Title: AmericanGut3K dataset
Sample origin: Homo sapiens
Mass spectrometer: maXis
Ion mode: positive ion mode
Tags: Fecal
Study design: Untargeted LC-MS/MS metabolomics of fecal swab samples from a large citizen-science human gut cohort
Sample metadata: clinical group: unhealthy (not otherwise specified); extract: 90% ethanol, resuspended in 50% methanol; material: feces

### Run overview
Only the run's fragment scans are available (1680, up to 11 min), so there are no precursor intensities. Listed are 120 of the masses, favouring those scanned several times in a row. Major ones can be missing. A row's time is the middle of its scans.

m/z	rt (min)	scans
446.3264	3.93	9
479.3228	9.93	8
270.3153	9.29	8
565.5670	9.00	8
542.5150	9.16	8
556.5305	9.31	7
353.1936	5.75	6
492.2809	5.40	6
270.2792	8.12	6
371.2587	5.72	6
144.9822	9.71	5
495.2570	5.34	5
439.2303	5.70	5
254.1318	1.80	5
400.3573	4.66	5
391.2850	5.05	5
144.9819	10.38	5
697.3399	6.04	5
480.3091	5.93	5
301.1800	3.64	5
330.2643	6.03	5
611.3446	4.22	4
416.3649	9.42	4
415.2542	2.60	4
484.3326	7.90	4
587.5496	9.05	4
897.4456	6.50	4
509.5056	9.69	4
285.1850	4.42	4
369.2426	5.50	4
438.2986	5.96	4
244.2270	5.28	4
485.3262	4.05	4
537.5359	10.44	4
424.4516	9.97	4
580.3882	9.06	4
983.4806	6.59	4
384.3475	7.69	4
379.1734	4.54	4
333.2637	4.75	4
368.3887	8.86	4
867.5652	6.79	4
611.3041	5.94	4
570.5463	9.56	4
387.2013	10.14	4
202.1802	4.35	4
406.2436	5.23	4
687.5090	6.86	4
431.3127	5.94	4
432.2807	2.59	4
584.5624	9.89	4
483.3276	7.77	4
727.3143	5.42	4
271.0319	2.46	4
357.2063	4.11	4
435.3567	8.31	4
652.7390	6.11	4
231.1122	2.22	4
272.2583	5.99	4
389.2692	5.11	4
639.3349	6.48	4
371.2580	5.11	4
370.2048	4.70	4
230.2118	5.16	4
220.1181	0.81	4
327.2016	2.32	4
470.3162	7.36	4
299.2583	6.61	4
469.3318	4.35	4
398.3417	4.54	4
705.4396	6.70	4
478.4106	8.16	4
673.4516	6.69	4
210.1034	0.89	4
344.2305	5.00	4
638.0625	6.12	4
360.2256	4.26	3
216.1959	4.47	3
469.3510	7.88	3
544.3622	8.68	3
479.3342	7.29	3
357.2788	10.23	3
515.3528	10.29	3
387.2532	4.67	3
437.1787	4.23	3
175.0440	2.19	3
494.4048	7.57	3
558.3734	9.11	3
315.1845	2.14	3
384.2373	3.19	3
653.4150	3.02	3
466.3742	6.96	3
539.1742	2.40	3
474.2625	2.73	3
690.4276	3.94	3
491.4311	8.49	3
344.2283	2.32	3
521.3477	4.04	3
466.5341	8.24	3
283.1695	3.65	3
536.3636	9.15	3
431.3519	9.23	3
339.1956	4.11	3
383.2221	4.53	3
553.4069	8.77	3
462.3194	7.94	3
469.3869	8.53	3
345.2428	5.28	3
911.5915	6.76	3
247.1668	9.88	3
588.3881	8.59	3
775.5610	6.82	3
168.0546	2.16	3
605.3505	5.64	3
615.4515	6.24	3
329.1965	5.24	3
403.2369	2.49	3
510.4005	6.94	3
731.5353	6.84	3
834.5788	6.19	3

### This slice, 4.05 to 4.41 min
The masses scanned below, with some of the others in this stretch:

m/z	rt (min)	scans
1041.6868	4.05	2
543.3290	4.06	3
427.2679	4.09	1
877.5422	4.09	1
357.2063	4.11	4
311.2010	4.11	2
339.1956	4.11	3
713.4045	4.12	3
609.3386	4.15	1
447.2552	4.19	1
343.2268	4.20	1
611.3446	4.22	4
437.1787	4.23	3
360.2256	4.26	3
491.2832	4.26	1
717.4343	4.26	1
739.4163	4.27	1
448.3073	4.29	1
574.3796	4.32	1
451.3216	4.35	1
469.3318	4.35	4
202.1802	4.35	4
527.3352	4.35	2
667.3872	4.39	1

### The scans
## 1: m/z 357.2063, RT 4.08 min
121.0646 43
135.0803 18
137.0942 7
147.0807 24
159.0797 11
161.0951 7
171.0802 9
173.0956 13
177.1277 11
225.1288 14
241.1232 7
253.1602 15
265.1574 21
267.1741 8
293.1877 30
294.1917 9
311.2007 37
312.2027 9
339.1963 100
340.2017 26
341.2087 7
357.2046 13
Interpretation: Composition C22H29O4+; not identified further. Confidence 1.00. Class: Steroids and steroid derivatives.
Peak formulas, by exact mass:
- 357.2046 C22H29O4+ precursor
- 339.1963 C22H27O3+ loss of H2O
- 311.2007 C21H27O2+ loss of CH2O2
- 293.1877 C21H25O+ loss of CH2O2 + H2O
- 267.1741 C19H23O+ loss of C3H6O3
- 265.1574 C19H21O+ loss of C3H8O3
- 241.1232 C16H17O2+
- 177.1277 C12H17O+
- 173.0956 C12H13O+
- 171.0802 C12H11O+
- 161.0951 C11H13O+
- 159.0797 C11H11O+
- 147.0807 C10H11O+
- 135.0803 C9H11O+
- 121.0646 C8H9O+

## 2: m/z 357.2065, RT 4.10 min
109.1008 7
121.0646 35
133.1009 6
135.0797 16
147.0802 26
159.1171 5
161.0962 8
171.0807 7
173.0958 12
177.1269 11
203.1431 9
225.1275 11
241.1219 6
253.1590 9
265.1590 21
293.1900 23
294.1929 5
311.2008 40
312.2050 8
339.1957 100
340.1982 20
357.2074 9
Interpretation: Composition C22H29O4+; not identified further. Confidence 1.00. Class: Steroids and steroid derivatives.
Peak formulas, by exact mass:
- 357.2074 C22H29O4+ precursor
- 339.1957 C22H27O3+ loss of H2O
- 311.2008 C21H27O2+ loss of CH2O2
- 293.1900 C21H25O+ loss of CH2O2 + H2O
- 265.1590 C19H21O+ loss of C3H8O3
- 253.1590 C18H21O+
- 241.1219 C16H17O2+
- 225.1275 C16H17O+
- 203.1431 C14H19O+
- 177.1269 C12H17O+
- 173.0958 C12H13O+
- 171.0807 C12H11O+
- 161.0962 C11H13O+
- 159.1171 C12H15+
- 147.0802 C10H11O+
- 135.0797 C9H11O+
- 133.1009 C10H13+
- 121.0646 C8H9O+
- 109.1008 C8H13+

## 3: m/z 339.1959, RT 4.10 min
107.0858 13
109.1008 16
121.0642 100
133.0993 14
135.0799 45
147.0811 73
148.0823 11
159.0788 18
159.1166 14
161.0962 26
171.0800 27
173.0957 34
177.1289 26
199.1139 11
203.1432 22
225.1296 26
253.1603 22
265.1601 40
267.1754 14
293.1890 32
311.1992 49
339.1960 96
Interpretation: Composition C22H27O3+; not identified further. This scan alone may not settle the call. Confidence 0.95.
Peak formulas, by exact mass:
- 339.1960 C22H27O3+ precursor
- 311.1992 C21H27O2+ loss of CO
- 293.1890 C21H25O+ loss of CH2O2
- 203.1432 C14H19O+
- 173.0957 C12H13O+
- 171.0800 C12H11O+
- 161.0962 C11H13O+
- 159.1166 C12H15+
- 135.0799 C9H11O+
- 121.0642 C8H9O+
- 109.1008 C8H13+
- 107.0858 C8H11+
Structure candidates, most likely first:
- vamorolone, CC1CC2C3CCC4=CC(=O)C=CC4(C)C3=CCC2(C)C1(O)C(=O)CO as [M+H-H2O]+, p=0.20
- C=C1CC2C3CCC4=CC(=O)C=CC4(C)C3=CCC2(C)C1(O)C(C)=O as [M+H]+, p=0.18
- CC12C=CC(=O)C=C1CCC1C2C=CC2(C)C1CCC21CCC(=O)O1 as [M+H]+, p=0.11
- CC1CC2C3CCC4=CC(=O)C=CC4(C)C3C=CC2(C)C1(O)C(=O)CO as [M+H-H2O]+, p=0.09
- none of these, p=0.42

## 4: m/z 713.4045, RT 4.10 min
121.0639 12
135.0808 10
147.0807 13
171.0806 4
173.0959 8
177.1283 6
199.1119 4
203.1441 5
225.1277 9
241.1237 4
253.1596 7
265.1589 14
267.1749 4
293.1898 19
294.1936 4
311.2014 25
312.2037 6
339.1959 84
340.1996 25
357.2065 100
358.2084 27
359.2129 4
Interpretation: Composition C44H57O8+; not identified further. Confidence 0.94. Class: Steroids and steroid derivatives.
Peak formulas, by exact mass:
- 357.2065 C22H29O4+
- 339.1959 C22H27O3+
- 311.2014 C21H27O2+
- 293.1898 C21H25O+
- 265.1589 C19H21O+
- 253.1596 C18H21O+
- 225.1277 C16H17O+
- 173.0959 C12H13O+
- 147.0807 C10H11O+
- 135.0808 C9H11O+
- 121.0639 C8H9O+

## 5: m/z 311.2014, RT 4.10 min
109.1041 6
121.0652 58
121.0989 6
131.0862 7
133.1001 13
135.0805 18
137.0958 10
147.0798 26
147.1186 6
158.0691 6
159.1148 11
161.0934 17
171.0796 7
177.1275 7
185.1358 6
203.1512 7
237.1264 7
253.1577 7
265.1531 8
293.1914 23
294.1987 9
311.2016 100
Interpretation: Composition C21H27O2+; not identified further. Confidence 1.00. Class: Steroids and steroid derivatives. May be an in-source fragment.
Peak formulas, by exact mass:
- 311.2016 C21H27O2+ precursor
- 294.1987 C21H26O+•
- 253.1577 C18H21O+ loss of C3H6O
- 237.1264 C17H17O+ loss of C4H10O
- 177.1275 C12H17O+
- 171.0796 C12H11O+
- 147.0798 C10H11O+
- 137.0958 C9H13O+
- 135.0805 C9H11O+
- 133.1001 C10H13+
- 131.0862 C10H11+
- 121.0652 C8H9O+

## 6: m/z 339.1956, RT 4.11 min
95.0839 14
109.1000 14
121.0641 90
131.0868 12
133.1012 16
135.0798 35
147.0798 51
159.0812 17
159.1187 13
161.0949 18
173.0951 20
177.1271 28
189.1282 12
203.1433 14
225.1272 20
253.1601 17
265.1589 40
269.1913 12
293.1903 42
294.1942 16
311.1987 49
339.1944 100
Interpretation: Composition C22H27O3+; not identified further. Confidence 1.00. Class: Steroids and steroid derivatives.
Peak formulas, by exact mass:
- 339.1944 C22H27O3+ precursor
- 311.1987 C21H27O2+ loss of CO
- 293.1903 C21H25O+ loss of CH2O2
- 265.1589 C19H21O+ loss of C3H6O2
- 225.1272 C16H17O+
- 203.1433 C14H19O+
- 177.1271 C12H17O+
- 173.0951 C12H13O+
- 161.0949 C11H13O+
- 147.0798 C10H11O+
- 135.0798 C9H11O+
- 133.1012 C10H13+
- 121.0641 C8H9O+
- 109.1000 C8H13+

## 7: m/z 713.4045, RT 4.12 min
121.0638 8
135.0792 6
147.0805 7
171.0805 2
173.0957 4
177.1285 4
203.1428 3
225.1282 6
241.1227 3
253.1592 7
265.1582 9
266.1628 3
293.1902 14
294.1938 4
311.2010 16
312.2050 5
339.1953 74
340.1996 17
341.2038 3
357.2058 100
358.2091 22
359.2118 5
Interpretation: Composition C44H57O8+; not identified further. Confidence 0.94. Class: Steroids and steroid derivatives.
Peak formulas, by exact mass:
- 357.2058 C22H29O4+
- 339.1953 C22H27O3+
- 311.2010 C21H27O2+
- 293.1902 C21H25O+
- 265.1582 C19H21O+
- 253.1592 C18H21O+
- 225.1282 C16H17O+
- 173.0957 C12H13O+
- 147.0805 C10H11O+
- 135.0792 C9H11O+
- 121.0638 C8H9O+

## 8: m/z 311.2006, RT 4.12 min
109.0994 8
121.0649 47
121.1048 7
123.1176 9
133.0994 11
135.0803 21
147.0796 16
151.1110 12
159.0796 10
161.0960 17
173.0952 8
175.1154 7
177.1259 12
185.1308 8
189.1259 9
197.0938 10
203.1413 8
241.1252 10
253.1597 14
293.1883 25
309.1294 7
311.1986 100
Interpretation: Composition C21H27O2+; not identified further. Confidence 1.00. Class: Steroids and steroid derivatives. May be an in-source fragment.
Peak formulas, by exact mass:
- 311.1986 C21H27O2+ precursor
- 293.1883 C21H25O+ loss of H2O
- 203.1413 C14H19O+
- 189.1259 C13H17O+
- 185.1308 C14H17+
- 177.1259 C12H17O+
- 173.0952 C12H13O+
- 161.0960 C11H13O+
- 159.0796 C11H11O+
- 151.1110 C10H15O+
- 147.0796 C10H11O+
- 135.0803 C9H11O+
- 121.0649 C8H9O+

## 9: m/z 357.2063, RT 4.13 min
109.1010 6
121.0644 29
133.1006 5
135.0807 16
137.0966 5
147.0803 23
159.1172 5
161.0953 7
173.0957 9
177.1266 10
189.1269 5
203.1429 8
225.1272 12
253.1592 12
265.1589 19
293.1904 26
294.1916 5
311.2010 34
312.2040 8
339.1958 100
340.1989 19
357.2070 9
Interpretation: Composition C22H29O4+; not identified further. Confidence 1.00. Class: Steroids and steroid derivatives.
Peak formulas, by exact mass:
- 357.2070 C22H29O4+ precursor
- 339.1958 C22H27O3+ loss of H2O
- 311.2010 C21H27O2+ loss of CH2O2
- 293.1904 C21H25O+ loss of CH2O2 + H2O
- 265.1589 C19H21O+ loss of C3H8O3
- 253.1592 C18H21O+
- 225.1272 C16H17O+
- 203.1429 C14H19O+
- 189.1269 C13H17O+
- 177.1266 C12H17O+
- 173.0957 C12H13O+
- 161.0953 C11H13O+
- 159.1172 C12H15+
- 147.0803 C10H11O+
- 137.0966 C9H13O+
- 135.0807 C9H11O+
- 133.1006 C10H13+
- 121.0644 C8H9O+
- 109.1010 C8H13+

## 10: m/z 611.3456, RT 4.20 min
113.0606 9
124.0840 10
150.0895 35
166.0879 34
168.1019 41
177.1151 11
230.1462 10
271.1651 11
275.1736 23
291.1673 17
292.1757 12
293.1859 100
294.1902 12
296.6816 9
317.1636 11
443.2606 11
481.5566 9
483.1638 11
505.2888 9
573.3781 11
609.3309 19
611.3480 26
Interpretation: Ion C33H47N4O7+, likely [M+H]+ of C33H46N4O7; structure open. This scan alone may not settle the call. Confidence 0.73.
Peak formulas, by exact mass:
- 611.3480 C33H47N4O7+ precursor
- 505.2888 C27H41N2O7+
- 443.2606 C21H37N3O7+•
- 317.1636 C21H21N2O+
- 293.1859 C16H25N2O3+
- 292.1757 C13H26NO6+
- 275.1736 C16H23N2O2+
- 271.1651 C13H23N2O4+
- 168.1019 C9H14NO2+
- 150.0895 C7H10N4+•

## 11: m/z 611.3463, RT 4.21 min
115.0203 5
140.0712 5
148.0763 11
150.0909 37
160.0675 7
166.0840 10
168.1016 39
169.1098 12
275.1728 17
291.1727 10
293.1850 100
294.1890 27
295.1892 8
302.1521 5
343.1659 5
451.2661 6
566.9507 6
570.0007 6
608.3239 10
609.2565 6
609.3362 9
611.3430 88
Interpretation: Best ion formula, uncertain: C33H47N4O7+. This scan alone may not settle the call. Confidence 0.70.
Peak formulas, by exact mass:
- 611.3430 C33H47N4O7+ precursor
- 451.2661 C25H39O7+
- 343.1659 C19H23N2O4+
- 302.1521 C21H20NO+
- 293.1850 C16H25N2O3+
- 291.1727 C21H23O+
- 168.1016 C9H14NO2+
- 150.0909 C9H12NO+
- 148.0763 C9H10NO+
- 140.0712 C7H10NO2+

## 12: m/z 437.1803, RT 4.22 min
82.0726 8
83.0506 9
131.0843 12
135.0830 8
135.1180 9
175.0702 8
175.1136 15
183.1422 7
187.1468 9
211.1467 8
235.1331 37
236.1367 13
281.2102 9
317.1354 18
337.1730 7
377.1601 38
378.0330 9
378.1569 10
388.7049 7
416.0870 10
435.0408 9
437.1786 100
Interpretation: Best ion formula, uncertain: C20H30NaO9+. This scan alone may not settle the call.

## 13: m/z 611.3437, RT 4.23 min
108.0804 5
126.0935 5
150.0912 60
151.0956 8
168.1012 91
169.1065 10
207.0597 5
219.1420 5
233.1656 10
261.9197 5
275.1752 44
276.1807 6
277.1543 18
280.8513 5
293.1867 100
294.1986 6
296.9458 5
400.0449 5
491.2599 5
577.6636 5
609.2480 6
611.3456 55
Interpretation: Ion C33H47N4O7+, likely [M+H]+ of C33H46N4O7; structure open. Confidence 0.79. Class: Tetrapyrroles and derivatives. This scan alone may not settle the call.
Peak formulas, by exact mass:
- 611.3456 C33H47N4O7+ precursor
- 293.1867 C16H25N2O3+
- 277.1543 C15H21N2O3+
- 275.1752 C16H23N2O2+
- 233.1656 C14H21N2O+
- 207.0597 C6H11N2O6+
- 168.1012 C9H14NO2+
- 150.0912 C9H12NO+
- 108.0804 C7H10N+

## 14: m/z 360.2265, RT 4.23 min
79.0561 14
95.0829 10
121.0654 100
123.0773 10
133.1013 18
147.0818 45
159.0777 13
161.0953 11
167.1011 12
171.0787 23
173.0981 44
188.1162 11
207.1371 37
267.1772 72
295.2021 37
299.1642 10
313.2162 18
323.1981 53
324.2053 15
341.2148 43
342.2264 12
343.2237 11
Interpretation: Neutral losses: 2 H2O to 324.2053. Fragments with one fitting formula: 133.1013 C10H13+, 121.0654 C8H9O+. No formula scored well. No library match.

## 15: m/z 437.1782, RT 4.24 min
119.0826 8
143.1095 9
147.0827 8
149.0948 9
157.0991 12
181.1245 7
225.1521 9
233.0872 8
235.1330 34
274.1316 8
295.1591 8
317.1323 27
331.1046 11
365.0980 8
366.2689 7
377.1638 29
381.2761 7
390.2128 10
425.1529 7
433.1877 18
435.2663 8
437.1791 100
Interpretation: Best ion formula, uncertain: C20H30NaO9+. This scan alone may not settle the call.

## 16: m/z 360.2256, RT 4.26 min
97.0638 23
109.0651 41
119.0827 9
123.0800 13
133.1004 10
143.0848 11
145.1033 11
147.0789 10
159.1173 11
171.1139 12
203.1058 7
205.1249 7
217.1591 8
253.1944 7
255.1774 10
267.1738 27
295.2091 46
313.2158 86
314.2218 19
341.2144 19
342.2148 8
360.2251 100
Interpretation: Fragments with one fitting formula: 159.1173 C12H15+, 143.0848 C11H11+, 133.1004 C10H13+, 109.0651 C7H9O+. No formula scored well. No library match.

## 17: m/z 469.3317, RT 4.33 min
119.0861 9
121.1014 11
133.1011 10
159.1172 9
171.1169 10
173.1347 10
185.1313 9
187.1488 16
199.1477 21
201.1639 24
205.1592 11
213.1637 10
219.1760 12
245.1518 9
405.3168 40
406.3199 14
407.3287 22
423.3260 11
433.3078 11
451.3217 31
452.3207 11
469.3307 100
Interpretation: Composition C30H45O4+; not identified further. Confidence 1.00. Class: Prenol lipids.
Peak formulas, by exact mass:
- 469.3307 C30H45O4+ precursor
- 451.3217 C30H43O3+ loss of H2O
- 433.3078 C30H41O2+ loss of 2 H2O
- 423.3260 C29H43O2+ loss of CH2O2
- 407.3287 C29H43O+ loss of CH2O3
- 405.3168 C29H41O+ loss of CH2O2 + H2O
- 245.1518 C16H21O2+
- 213.1637 C16H21+
- 205.1592 C14H21O+
- 201.1639 C15H21+
- 199.1477 C15H19+
- 187.1488 C14H19+
- 185.1313 C14H17+
- 171.1169 C13H15+
- 159.1172 C12H15+
- 133.1011 C10H13+
- 121.1014 C9H13+
- 119.0861 C9H11+

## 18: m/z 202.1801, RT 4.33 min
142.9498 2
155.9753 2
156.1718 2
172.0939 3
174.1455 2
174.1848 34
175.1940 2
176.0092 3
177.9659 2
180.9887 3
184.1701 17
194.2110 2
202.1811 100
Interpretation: Ion C11H24NO2+, likely [M+H]+ of C11H23NO2; structure open. This scan alone may not settle the call. Confidence 0.88.
Peak formulas, by exact mass:
- 202.1811 C11H24NO2+ precursor
- 184.1701 C11H22NO+ loss of H2O
- 174.1848 C10H24NO+ loss of CO

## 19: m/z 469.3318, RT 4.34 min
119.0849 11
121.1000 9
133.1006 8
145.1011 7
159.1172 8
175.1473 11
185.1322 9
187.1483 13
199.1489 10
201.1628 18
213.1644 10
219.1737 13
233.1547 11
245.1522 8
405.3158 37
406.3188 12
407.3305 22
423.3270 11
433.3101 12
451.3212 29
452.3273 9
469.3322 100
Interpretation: Level 3: related to the [M+H]+ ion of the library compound, C=C(C)C1CCC2(C(=O)O)CCC3(C)C(CCC4C5(C)CCC(=O)C(C)(C)C5C(O)CC43C)C12, with -H2 (-2.0157 Da). Likely C30H44O4, observed as [M+H]+. The scaffold is a hypothesis.
Peak formulas, by exact mass:
- 469.3322 C30H45O4+ precursor
- 451.3212 C30H43O3+ loss of H2O
- 433.3101 C30H41O2+ loss of 2 H2O
- 407.3305 C29H43O+ loss of CH2O3
- 405.3158 C29H41O+ loss of CH2O2 + H2O
- 219.1737 C15H23O+
- 213.1644 C16H21+
- 201.1628 C15H21+
- 199.1489 C15H19+
- 187.1483 C14H19+
- 185.1322 C14H17+
- 175.1473 C13H19+
- 159.1172 C12H15+
- 145.1011 C11H13+
- 133.1006 C10H13+
- 121.1000 C9H13+
- 119.0849 C9H11+

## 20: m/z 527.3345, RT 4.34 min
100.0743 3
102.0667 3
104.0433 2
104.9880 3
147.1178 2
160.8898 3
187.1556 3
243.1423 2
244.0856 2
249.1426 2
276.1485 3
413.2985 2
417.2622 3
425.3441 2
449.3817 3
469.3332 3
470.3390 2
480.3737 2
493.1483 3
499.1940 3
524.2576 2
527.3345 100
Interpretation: Best ion formula, uncertain: C30H48NaO6+.

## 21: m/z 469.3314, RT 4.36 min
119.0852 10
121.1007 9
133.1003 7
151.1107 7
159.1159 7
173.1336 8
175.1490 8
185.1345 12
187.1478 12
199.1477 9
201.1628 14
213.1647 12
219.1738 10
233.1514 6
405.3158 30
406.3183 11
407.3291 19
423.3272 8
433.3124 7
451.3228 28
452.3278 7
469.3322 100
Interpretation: Composition C30H45O4+; not identified further. Confidence 1.00. Class: Prenol lipids.
Peak formulas, by exact mass:
- 469.3322 C30H45O4+ precursor
- 423.3272 C29H43O2+ loss of CH2O2
- 407.3291 C29H43O+ loss of CH2O3
- 405.3158 C29H41O+ loss of CH2O2 + H2O
- 219.1738 C15H23O+
- 201.1628 C15H21+
- 199.1477 C15H19+
- 187.1478 C14H19+
- 159.1159 C12H15+
- 151.1107 C10H15O+
- 133.1003 C10H13+
- 121.1007 C9H13+
- 119.0852 C9H11+

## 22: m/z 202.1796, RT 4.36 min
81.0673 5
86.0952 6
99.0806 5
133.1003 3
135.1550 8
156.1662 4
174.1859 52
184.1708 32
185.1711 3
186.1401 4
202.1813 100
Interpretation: Fragments with one fitting formula: 174.1859 C10H24NO+, 99.0806 C6H11O+, 86.0952 C5H12N+. No formula scored well. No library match.

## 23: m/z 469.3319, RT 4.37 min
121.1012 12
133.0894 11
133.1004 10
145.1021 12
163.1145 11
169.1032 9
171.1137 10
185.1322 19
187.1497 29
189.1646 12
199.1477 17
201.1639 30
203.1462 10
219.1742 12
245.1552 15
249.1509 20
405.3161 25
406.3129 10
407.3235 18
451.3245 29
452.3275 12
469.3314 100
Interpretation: Composition C30H45O4+; not identified further. This scan alone may not settle the call.

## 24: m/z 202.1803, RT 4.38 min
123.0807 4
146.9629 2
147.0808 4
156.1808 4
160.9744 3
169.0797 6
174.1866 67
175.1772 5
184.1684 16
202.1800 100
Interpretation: Composition C11H24NO2+; not identified further. This scan alone may not settle the call.

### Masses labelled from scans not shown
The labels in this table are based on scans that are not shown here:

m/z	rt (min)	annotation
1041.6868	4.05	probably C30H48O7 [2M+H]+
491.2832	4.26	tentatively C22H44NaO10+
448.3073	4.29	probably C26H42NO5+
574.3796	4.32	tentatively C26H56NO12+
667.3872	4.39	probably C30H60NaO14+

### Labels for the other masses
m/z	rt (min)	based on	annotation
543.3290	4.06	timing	probably [M+Na]+ of the molecule that gives 1041.6868 (C30H48O7)
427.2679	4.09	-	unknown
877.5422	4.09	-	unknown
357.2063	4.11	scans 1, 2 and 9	C22H29O4+
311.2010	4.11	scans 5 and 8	C21H27O2+
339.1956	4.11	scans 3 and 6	probably C22H27O3+
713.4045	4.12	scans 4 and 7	C44H57O8+
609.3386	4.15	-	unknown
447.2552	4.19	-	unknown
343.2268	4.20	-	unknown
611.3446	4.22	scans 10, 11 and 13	probably C33H46N4O7 [M+H]+
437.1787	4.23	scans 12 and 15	tentatively C20H30NaO9+
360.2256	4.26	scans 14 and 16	unknown
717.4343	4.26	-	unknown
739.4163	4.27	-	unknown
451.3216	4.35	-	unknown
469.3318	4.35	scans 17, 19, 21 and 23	probably C30H44O4 [M+H]+
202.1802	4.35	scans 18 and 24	probably C11H23NO2 [M+H]+
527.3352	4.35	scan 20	tentatively C30H48NaO6+

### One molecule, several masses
- At 4.05 min, 2 masses probably come from one molecule, C30H48O7: 1041.6868 [2M+H]+ and 543.3290 [M+Na]+.